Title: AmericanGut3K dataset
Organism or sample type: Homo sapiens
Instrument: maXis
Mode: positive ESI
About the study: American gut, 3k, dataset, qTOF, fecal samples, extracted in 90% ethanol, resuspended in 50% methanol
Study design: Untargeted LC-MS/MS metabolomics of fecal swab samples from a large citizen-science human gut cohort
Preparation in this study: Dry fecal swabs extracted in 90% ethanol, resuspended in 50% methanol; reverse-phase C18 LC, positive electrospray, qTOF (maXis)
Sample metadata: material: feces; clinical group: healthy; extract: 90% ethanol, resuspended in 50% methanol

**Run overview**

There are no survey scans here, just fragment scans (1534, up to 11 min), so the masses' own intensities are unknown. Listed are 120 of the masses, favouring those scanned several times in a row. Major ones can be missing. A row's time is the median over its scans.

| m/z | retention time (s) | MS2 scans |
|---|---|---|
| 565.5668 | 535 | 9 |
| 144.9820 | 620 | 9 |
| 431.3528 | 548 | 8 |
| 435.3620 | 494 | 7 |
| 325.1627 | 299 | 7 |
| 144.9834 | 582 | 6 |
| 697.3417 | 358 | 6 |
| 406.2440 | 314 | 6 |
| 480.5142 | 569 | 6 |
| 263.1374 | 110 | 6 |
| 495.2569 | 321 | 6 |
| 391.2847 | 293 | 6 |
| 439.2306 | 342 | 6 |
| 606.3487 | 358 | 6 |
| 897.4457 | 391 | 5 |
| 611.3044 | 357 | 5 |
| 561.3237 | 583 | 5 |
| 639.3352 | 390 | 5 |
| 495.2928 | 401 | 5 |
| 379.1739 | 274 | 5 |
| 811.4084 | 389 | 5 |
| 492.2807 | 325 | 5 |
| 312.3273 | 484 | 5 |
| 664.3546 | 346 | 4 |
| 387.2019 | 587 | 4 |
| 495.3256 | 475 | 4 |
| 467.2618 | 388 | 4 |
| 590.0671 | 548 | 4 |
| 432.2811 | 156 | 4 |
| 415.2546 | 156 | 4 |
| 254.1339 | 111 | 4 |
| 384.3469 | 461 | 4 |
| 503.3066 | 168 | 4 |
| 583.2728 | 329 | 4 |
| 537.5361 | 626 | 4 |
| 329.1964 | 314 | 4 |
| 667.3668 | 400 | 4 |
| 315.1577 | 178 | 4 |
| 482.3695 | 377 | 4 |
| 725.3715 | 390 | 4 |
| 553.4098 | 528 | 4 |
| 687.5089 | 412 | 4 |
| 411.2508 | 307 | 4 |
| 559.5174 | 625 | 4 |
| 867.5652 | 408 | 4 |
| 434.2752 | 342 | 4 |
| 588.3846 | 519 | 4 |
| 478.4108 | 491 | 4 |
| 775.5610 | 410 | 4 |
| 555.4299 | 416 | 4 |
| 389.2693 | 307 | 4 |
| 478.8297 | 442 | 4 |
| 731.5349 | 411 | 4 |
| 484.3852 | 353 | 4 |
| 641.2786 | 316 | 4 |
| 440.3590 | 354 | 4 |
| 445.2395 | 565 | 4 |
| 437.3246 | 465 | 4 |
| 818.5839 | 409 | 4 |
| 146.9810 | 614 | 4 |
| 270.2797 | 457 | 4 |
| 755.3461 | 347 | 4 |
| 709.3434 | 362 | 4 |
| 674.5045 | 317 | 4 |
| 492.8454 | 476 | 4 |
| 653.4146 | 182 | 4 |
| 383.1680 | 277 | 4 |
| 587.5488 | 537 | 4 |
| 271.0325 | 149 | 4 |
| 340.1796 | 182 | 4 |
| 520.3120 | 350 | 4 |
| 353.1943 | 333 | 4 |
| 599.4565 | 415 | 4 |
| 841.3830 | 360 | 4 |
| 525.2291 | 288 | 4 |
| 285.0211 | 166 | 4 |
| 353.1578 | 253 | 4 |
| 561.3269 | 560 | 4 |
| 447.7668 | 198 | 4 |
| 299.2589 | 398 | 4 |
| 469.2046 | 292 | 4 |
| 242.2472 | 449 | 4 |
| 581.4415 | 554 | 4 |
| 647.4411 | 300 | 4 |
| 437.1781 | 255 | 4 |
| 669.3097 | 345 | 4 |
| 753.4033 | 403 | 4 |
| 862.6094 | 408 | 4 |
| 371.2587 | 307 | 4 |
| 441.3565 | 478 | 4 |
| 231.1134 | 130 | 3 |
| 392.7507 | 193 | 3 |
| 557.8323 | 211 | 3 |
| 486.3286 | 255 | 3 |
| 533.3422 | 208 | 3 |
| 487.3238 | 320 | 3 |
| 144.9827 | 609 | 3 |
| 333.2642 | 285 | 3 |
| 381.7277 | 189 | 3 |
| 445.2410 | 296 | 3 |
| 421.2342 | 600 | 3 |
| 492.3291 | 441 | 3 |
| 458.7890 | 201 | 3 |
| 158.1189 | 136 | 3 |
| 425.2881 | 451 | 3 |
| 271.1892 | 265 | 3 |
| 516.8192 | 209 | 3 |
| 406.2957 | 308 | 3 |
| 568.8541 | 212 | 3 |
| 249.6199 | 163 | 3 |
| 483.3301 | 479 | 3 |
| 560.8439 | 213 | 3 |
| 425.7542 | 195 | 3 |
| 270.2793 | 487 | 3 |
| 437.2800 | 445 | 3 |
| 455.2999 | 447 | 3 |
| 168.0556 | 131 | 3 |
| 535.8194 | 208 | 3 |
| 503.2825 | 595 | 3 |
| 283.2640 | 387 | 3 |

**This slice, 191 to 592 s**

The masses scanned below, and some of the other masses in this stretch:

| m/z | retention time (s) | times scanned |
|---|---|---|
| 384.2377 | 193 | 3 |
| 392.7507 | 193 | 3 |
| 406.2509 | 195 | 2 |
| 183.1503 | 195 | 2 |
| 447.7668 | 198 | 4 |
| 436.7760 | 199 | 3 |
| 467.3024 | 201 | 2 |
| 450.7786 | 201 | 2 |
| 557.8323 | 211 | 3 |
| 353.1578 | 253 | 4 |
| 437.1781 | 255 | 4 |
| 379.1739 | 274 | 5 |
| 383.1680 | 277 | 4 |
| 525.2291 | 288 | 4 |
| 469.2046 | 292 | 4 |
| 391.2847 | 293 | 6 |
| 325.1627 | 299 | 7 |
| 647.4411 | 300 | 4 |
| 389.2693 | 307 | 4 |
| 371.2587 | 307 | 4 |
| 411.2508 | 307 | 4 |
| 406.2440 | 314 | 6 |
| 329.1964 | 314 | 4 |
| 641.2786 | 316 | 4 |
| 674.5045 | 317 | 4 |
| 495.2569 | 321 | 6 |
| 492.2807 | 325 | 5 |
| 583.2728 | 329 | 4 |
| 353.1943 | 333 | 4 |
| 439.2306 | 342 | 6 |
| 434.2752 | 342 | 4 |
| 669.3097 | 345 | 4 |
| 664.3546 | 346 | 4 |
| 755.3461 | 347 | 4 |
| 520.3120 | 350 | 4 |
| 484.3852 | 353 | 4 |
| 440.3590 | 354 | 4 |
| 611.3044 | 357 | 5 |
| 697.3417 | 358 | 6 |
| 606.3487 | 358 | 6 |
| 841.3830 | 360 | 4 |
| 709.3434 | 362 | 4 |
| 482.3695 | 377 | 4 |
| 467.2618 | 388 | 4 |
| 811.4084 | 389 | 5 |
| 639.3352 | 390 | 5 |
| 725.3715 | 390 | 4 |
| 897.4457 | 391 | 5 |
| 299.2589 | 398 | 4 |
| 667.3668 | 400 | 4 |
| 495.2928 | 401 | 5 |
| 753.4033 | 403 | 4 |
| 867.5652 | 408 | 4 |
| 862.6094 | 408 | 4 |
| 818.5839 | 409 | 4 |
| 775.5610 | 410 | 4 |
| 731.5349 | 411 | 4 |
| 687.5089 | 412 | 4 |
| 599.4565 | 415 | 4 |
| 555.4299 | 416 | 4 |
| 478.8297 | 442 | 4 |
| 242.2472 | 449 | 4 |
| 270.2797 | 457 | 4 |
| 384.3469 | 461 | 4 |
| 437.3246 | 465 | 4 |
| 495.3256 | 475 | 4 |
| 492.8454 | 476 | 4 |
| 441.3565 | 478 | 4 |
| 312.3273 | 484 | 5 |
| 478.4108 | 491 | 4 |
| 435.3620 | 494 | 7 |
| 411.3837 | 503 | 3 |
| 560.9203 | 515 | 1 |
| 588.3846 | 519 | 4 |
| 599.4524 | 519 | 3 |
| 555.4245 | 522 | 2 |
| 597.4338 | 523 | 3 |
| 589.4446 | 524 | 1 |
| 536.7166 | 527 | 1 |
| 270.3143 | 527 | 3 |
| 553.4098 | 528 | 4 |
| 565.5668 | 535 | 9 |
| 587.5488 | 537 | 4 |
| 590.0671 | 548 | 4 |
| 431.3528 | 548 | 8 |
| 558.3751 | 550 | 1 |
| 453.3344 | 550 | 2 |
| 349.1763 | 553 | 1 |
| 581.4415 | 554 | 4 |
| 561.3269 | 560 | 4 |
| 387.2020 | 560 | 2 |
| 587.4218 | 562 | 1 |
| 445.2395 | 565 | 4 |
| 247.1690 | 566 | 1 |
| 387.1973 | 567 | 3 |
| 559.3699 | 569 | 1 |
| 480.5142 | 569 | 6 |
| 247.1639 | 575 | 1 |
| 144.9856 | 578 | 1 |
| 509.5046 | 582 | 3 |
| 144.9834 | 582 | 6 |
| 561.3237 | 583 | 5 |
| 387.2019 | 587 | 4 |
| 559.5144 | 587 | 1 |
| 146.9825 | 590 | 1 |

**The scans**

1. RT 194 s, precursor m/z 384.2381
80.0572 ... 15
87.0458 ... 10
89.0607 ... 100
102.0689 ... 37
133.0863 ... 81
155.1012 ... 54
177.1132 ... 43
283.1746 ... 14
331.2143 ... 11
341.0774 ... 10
Tentative composition C20H34NO6+. A better scan would help confirm this.

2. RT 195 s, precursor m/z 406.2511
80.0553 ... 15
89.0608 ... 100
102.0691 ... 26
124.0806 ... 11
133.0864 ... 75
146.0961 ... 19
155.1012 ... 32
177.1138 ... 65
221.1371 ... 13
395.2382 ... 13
Fragments with one fitting formula: 146.0961 C10H12N+.

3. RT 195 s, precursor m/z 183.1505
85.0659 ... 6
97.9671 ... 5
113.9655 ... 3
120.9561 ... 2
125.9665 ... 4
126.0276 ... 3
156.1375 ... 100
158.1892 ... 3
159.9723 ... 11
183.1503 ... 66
C10H19N2O+; most likely C10H18N2O as [M+H]+. No structure assigned. Estimated probability 0.89.
Assigned peaks:
156.1375 = C9H18NO+ loss of HCN
183.1503 = C10H19N2O+ (precursor)

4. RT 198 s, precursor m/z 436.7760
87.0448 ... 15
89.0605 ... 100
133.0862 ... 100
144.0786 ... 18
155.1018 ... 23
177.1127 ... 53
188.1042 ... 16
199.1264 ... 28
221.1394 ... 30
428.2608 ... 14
Fragments with one fitting formula: 89.0605 C4H9O2+, 87.0448 C4H7O2+.

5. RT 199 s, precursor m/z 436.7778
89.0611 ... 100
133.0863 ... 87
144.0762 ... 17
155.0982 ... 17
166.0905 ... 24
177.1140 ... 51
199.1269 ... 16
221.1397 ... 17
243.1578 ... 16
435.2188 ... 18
Fragments with one fitting formula: 144.0762 C5H10N3O2+.

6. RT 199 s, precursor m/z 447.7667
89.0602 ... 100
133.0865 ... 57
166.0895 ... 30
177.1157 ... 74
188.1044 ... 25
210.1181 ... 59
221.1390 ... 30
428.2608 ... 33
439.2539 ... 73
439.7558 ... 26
Fragments with one fitting formula: 89.0602 C4H9O2+.

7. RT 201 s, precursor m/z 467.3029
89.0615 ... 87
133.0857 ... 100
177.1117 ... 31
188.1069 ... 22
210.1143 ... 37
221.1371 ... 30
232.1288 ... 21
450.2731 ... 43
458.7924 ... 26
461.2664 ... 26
Tentative composition C26H43O7+. A better scan would help confirm this. Much of the strong signal is not assigned to this ion.

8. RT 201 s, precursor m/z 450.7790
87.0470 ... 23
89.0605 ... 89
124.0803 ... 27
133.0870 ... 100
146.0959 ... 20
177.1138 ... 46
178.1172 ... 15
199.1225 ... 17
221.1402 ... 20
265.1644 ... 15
Fragments with one fitting formula: 146.0959 C10H12N+, 89.0605 C4H9O2+.

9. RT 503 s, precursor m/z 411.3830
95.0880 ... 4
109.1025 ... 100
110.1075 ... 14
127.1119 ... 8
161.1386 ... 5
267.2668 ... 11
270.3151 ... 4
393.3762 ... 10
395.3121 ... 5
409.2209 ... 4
The ion is C26H51O3+. A better scan would help confirm this.

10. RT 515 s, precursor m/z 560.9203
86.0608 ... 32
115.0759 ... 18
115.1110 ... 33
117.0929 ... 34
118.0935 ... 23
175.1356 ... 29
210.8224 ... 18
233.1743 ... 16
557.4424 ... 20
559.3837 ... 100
Fragments with one fitting formula: 115.0759 C6H11O2+, 86.0608 C4H8NO+.

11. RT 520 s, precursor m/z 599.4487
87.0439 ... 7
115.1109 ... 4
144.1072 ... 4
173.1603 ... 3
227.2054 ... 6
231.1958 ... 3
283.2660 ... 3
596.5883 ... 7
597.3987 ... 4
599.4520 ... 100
Tentative composition C34H63O8+. A better scan would help confirm this.

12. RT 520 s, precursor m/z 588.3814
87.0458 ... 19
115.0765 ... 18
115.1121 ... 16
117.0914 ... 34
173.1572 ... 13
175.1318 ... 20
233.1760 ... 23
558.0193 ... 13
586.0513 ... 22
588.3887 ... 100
Fragments with one fitting formula: 117.0914 C6H13O2+, 115.1121 C7H15O+.

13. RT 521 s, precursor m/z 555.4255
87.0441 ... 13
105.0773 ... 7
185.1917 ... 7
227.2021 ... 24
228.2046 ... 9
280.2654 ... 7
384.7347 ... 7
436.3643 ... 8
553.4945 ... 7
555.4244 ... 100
Tentative composition C30H60NaO7+. A better scan would help confirm this.

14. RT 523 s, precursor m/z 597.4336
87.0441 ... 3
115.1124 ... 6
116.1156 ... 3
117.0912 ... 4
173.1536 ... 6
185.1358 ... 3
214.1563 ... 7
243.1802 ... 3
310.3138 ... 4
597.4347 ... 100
Tentative composition C32H62NaO8+. Another ion of the same compound would help confirm this.

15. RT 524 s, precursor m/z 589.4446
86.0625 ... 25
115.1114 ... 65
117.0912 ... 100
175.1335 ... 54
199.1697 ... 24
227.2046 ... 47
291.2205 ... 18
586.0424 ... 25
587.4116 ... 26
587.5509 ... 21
Tentative composition C36H61O6+. A better scan would help confirm this.

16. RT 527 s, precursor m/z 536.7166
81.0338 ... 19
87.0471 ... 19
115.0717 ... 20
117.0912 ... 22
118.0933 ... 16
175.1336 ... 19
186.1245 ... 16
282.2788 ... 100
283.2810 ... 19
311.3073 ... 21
Fragments with one fitting formula: 117.0912 C6H13O2+, 81.0338 C5H5O+.

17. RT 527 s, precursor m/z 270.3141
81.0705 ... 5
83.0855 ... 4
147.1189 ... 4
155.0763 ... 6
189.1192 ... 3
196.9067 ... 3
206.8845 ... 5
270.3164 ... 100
Tentative composition C18H40N+. A better scan would help confirm this.

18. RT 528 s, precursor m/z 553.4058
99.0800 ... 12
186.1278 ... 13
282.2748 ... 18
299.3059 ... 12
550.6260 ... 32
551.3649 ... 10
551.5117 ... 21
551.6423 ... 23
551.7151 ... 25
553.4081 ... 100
The ion is C30H58NaO7+. Another ion of the same compound would help confirm this.

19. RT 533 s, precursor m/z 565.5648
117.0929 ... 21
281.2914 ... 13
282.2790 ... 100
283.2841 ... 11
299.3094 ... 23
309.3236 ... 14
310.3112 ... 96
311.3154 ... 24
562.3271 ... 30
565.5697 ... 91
Tentative composition C36H73N2O2+. A better scan would help confirm this. Estimated probability 0.82.
Structure candidates for C36H72N2O2 [M+H]+, most likely first:
N-[2-(hexadecanoylamino)ethyl]octadecanamide, CCCCCCCCCCCCCCCCCC(=O)NCCNC(=O)CCCCCCCCCCCCCCC 0.21
N-[4-(hexadecanoylamino)butyl]hexadecanamide, CCCCCCCCCCCCCCCC(=O)NCCCCNC(=O)CCCCCCCCCCCCCCC 0.12
other 0.67
Assigned peaks:
282.2790 = C18H36NO+
310.3112 = C20H40NO+
565.5697 = C36H73N2O2+ (precursor)

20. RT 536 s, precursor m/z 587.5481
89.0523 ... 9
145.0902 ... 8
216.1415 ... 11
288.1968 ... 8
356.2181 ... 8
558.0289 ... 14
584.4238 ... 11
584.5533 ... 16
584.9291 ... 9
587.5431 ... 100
Tentative composition C36H72N2NaO2+. Another ion of the same compound would help confirm this.

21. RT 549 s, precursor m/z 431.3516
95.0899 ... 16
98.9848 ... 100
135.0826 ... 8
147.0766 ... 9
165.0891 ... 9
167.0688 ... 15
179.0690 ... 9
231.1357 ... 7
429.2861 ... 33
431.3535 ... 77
Tentative composition C28H47O3+. Much of the strong signal is not assigned to this ion.

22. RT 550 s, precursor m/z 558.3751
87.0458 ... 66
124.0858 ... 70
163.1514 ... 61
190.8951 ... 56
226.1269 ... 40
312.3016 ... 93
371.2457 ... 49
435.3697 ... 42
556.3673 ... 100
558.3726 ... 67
Not annotated.

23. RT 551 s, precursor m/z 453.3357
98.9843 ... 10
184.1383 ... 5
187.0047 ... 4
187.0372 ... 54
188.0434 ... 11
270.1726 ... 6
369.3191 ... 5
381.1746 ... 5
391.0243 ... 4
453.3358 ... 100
The ion is C30H45O3+. A better scan would help confirm this.

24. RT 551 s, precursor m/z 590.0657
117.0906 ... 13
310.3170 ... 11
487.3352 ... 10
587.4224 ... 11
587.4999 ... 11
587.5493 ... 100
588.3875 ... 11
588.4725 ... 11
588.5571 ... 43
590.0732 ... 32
Likely inorganic or metal-containing ion. A better scan would help confirm this. Estimated probability 0.78.

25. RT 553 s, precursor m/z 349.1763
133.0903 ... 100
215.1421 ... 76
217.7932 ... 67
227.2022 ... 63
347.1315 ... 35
Tentative composition C18H25N2O5+.

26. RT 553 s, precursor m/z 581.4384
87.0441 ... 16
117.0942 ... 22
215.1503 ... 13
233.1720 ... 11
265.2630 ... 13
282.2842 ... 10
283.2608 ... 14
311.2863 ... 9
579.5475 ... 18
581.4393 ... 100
Tentative composition C32H62NaO7+. A better scan would help confirm this.

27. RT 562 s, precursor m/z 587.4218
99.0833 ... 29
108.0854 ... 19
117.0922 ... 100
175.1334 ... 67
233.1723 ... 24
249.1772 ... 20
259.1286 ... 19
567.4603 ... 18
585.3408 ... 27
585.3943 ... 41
Unknown.

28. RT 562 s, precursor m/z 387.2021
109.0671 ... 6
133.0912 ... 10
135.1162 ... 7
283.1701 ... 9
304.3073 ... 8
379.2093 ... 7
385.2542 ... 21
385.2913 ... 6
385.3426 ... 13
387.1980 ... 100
Fragments with one fitting formula: 135.1162 C10H15+.

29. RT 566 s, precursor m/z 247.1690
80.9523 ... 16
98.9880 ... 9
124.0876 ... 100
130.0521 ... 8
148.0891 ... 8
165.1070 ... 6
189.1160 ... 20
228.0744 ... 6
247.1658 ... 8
Tentative composition C16H23O2+. A better scan would help confirm this. Estimated probability 0.86.

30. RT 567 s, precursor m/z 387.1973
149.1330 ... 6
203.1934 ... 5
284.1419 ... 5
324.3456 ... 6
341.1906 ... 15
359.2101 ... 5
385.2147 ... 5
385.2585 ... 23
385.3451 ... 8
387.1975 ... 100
Mass differences fit CH2O2 to 341.1906. Fragments with one fitting formula: 149.1330 C11H17+.

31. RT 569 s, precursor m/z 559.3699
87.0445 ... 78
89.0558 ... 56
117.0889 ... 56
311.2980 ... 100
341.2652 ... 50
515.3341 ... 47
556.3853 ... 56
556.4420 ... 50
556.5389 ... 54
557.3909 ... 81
Fragments with one fitting formula: 87.0445 C4H7O2+.

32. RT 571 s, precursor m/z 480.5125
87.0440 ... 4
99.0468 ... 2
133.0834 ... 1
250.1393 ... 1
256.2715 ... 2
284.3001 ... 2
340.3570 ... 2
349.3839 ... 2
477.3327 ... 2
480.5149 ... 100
Tentative composition C32H66NO+. A better scan would help confirm this.

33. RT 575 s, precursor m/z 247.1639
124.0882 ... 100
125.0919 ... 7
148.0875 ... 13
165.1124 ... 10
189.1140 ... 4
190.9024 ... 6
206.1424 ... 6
Tentative composition C11H23N2O4+. A better scan would help confirm this. Estimated probability 0.77.
Assigned peaks:
148.0875 = C10H12O+•
165.1124 = C7H17O4+ loss of C4H6N2

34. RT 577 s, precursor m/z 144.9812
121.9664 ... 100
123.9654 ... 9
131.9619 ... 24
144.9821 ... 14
Likely inorganic or metal-containing ion. Estimated probability 0.80.

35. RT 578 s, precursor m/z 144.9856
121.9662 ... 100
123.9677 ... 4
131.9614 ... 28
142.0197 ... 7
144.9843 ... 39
Tentative composition C5H2N2NaS+. Much of the strong signal is not assigned to this ion.

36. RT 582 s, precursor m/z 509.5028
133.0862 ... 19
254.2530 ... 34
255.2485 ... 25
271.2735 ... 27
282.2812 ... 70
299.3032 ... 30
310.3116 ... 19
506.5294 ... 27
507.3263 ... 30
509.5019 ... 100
Tentative composition C32H65N2O2+. A better scan would help confirm this.

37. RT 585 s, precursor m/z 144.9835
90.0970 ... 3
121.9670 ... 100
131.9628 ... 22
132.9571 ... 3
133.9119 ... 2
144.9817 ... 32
Tentative composition C5H2N2NaS+. A better scan would help confirm this. Much of the strong signal is not assigned to this ion.

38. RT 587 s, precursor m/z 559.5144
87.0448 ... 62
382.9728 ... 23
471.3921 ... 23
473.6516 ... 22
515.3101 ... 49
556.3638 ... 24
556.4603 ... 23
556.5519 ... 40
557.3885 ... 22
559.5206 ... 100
Tentative composition C34H68N2NaO2+. Another ion of the same compound would help confirm this.

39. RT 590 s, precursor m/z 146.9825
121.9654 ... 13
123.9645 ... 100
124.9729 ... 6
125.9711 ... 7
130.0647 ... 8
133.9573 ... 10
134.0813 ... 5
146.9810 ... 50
Likely inorganic or metal-containing ion. Estimated probability 0.80.

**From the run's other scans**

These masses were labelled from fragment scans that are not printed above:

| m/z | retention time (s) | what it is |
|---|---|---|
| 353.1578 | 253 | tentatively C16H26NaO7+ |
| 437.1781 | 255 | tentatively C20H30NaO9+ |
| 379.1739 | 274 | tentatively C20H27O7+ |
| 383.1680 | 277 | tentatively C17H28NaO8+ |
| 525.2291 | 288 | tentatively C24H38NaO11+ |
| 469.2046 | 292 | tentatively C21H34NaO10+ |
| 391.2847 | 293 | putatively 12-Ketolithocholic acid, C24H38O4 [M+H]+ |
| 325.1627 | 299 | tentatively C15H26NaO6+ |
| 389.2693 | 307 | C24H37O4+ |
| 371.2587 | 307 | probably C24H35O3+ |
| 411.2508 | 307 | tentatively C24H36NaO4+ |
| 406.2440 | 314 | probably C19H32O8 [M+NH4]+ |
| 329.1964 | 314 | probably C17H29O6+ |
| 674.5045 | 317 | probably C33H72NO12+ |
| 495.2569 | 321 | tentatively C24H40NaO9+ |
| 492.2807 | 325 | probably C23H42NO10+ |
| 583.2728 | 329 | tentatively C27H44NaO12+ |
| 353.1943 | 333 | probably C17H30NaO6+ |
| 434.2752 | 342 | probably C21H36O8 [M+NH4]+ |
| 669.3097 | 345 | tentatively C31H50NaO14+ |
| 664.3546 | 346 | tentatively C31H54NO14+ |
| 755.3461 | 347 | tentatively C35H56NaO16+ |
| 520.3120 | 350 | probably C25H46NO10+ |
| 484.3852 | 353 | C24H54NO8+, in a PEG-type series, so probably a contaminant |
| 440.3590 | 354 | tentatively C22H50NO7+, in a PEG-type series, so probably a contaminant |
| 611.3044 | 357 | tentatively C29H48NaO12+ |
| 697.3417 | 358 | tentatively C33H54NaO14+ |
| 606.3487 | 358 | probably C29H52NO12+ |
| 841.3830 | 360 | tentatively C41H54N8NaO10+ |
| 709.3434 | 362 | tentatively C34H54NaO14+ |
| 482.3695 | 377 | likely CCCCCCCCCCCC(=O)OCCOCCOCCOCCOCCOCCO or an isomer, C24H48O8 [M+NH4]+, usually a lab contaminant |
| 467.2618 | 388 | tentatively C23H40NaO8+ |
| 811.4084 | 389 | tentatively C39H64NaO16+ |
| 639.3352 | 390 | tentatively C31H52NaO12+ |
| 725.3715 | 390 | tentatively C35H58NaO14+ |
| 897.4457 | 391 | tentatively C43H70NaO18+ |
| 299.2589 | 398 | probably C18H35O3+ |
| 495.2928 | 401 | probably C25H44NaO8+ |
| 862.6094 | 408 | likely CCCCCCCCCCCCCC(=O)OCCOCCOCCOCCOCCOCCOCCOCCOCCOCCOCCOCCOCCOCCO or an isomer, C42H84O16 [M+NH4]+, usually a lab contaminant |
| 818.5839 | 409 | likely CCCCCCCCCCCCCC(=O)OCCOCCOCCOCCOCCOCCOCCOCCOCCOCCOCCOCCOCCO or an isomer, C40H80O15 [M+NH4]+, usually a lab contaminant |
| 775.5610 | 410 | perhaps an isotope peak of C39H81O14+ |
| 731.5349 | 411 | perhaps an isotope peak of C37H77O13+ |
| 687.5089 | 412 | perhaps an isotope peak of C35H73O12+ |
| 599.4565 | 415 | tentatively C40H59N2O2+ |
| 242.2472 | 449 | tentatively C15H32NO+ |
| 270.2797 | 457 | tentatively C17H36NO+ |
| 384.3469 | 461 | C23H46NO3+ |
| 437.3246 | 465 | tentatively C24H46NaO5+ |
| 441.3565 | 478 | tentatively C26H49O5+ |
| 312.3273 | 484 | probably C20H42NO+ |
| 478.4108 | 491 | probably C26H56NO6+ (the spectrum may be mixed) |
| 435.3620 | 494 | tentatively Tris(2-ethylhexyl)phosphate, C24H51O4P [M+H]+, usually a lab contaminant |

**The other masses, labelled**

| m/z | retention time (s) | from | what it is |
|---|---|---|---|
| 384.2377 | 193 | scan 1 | tentatively C20H34NO6+ |
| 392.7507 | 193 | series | likely an ethoxylated polymer, in a series with steps of C2H4O |
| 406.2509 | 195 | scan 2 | unlabelled |
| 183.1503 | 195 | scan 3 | probably C10H18N2O [M+H]+ |
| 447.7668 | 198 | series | likely an ethoxylated polymer, in a series with steps of C2H4O |
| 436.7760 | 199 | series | likely an ethoxylated polymer, in a series with steps of C2H4O |
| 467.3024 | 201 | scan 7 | tentatively C26H43O7+ (the spectrum may be mixed), in a PEG-type series, so probably a contaminant |
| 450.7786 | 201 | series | likely an ethoxylated polymer, in a series with steps of C2H4O |
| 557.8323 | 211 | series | likely an ethoxylated polymer, in a series with steps of C2H4O |
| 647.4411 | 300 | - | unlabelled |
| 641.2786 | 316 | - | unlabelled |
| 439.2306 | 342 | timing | probably [M+Na]+ of the molecule that gives 434.2752 (C21H36O8) |
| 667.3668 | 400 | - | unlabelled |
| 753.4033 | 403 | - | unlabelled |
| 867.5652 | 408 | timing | probably [M+Na]+ of the molecule that gives 862.6094 (C42H84O16), usually a lab contaminant |
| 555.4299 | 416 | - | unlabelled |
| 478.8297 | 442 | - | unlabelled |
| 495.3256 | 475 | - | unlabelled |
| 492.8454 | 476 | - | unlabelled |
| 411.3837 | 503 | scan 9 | probably C26H51O3+ |
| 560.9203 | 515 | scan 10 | unlabelled |
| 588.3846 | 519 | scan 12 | unlabelled |
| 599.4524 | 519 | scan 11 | tentatively C34H63O8+ |
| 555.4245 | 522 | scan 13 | tentatively C30H60NaO7+ |
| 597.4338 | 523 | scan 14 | tentatively C32H62NaO8+ |
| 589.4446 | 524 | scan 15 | tentatively C36H61O6+ |
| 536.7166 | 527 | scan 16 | unlabelled |
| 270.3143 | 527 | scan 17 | tentatively C18H40N+ |
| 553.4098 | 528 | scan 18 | probably C30H58NaO7+ |
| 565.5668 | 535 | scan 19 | tentatively C36H73N2O2+ |
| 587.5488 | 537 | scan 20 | tentatively C36H72N2NaO2+ |
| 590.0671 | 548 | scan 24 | probably an inorganic or metal-containing ion |
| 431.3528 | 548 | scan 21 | tentatively C28H47O3+ (the spectrum may be mixed) |
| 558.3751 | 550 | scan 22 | unlabelled |
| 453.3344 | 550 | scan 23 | probably C30H45O3+ |
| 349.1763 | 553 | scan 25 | tentatively C18H25N2O5+ |
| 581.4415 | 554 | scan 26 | tentatively C32H62NaO7+ |
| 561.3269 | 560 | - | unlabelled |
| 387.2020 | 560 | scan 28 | unlabelled |
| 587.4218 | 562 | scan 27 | unlabelled |
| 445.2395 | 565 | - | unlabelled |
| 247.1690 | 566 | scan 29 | tentatively C16H23O2+ |
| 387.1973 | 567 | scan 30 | unlabelled |
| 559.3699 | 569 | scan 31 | unlabelled |
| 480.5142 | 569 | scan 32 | tentatively C32H66NO+ |
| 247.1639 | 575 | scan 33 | tentatively C11H23N2O4+ |
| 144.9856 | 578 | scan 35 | tentatively C5H2N2NaS+ (the spectrum may be mixed) |
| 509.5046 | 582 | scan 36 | tentatively C32H65N2O2+ |
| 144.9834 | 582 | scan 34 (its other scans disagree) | probably an inorganic or metal-containing ion |
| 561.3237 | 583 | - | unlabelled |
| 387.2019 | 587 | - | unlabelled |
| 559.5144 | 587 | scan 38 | tentatively C34H68N2NaO2+ |
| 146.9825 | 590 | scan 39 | probably an inorganic or metal-containing ion |

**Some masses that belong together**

- At 342 s, 2 masses probably come from one molecule, C21H36O8: 434.2752 [M+NH4]+ and 439.2306 [M+Na]+.
- At 408 s, 2 masses probably come from one molecule, likely CCCCCCCCCCCCCC(=O)OCCOCCOCCOCCOCCOCCOCCOCCOCCOCCOCCOCCOCCOCCO or an isomer (C42H84O16), usually a lab contaminant: 862.6094 [M+NH4]+ and 867.5652 [M+Na]+.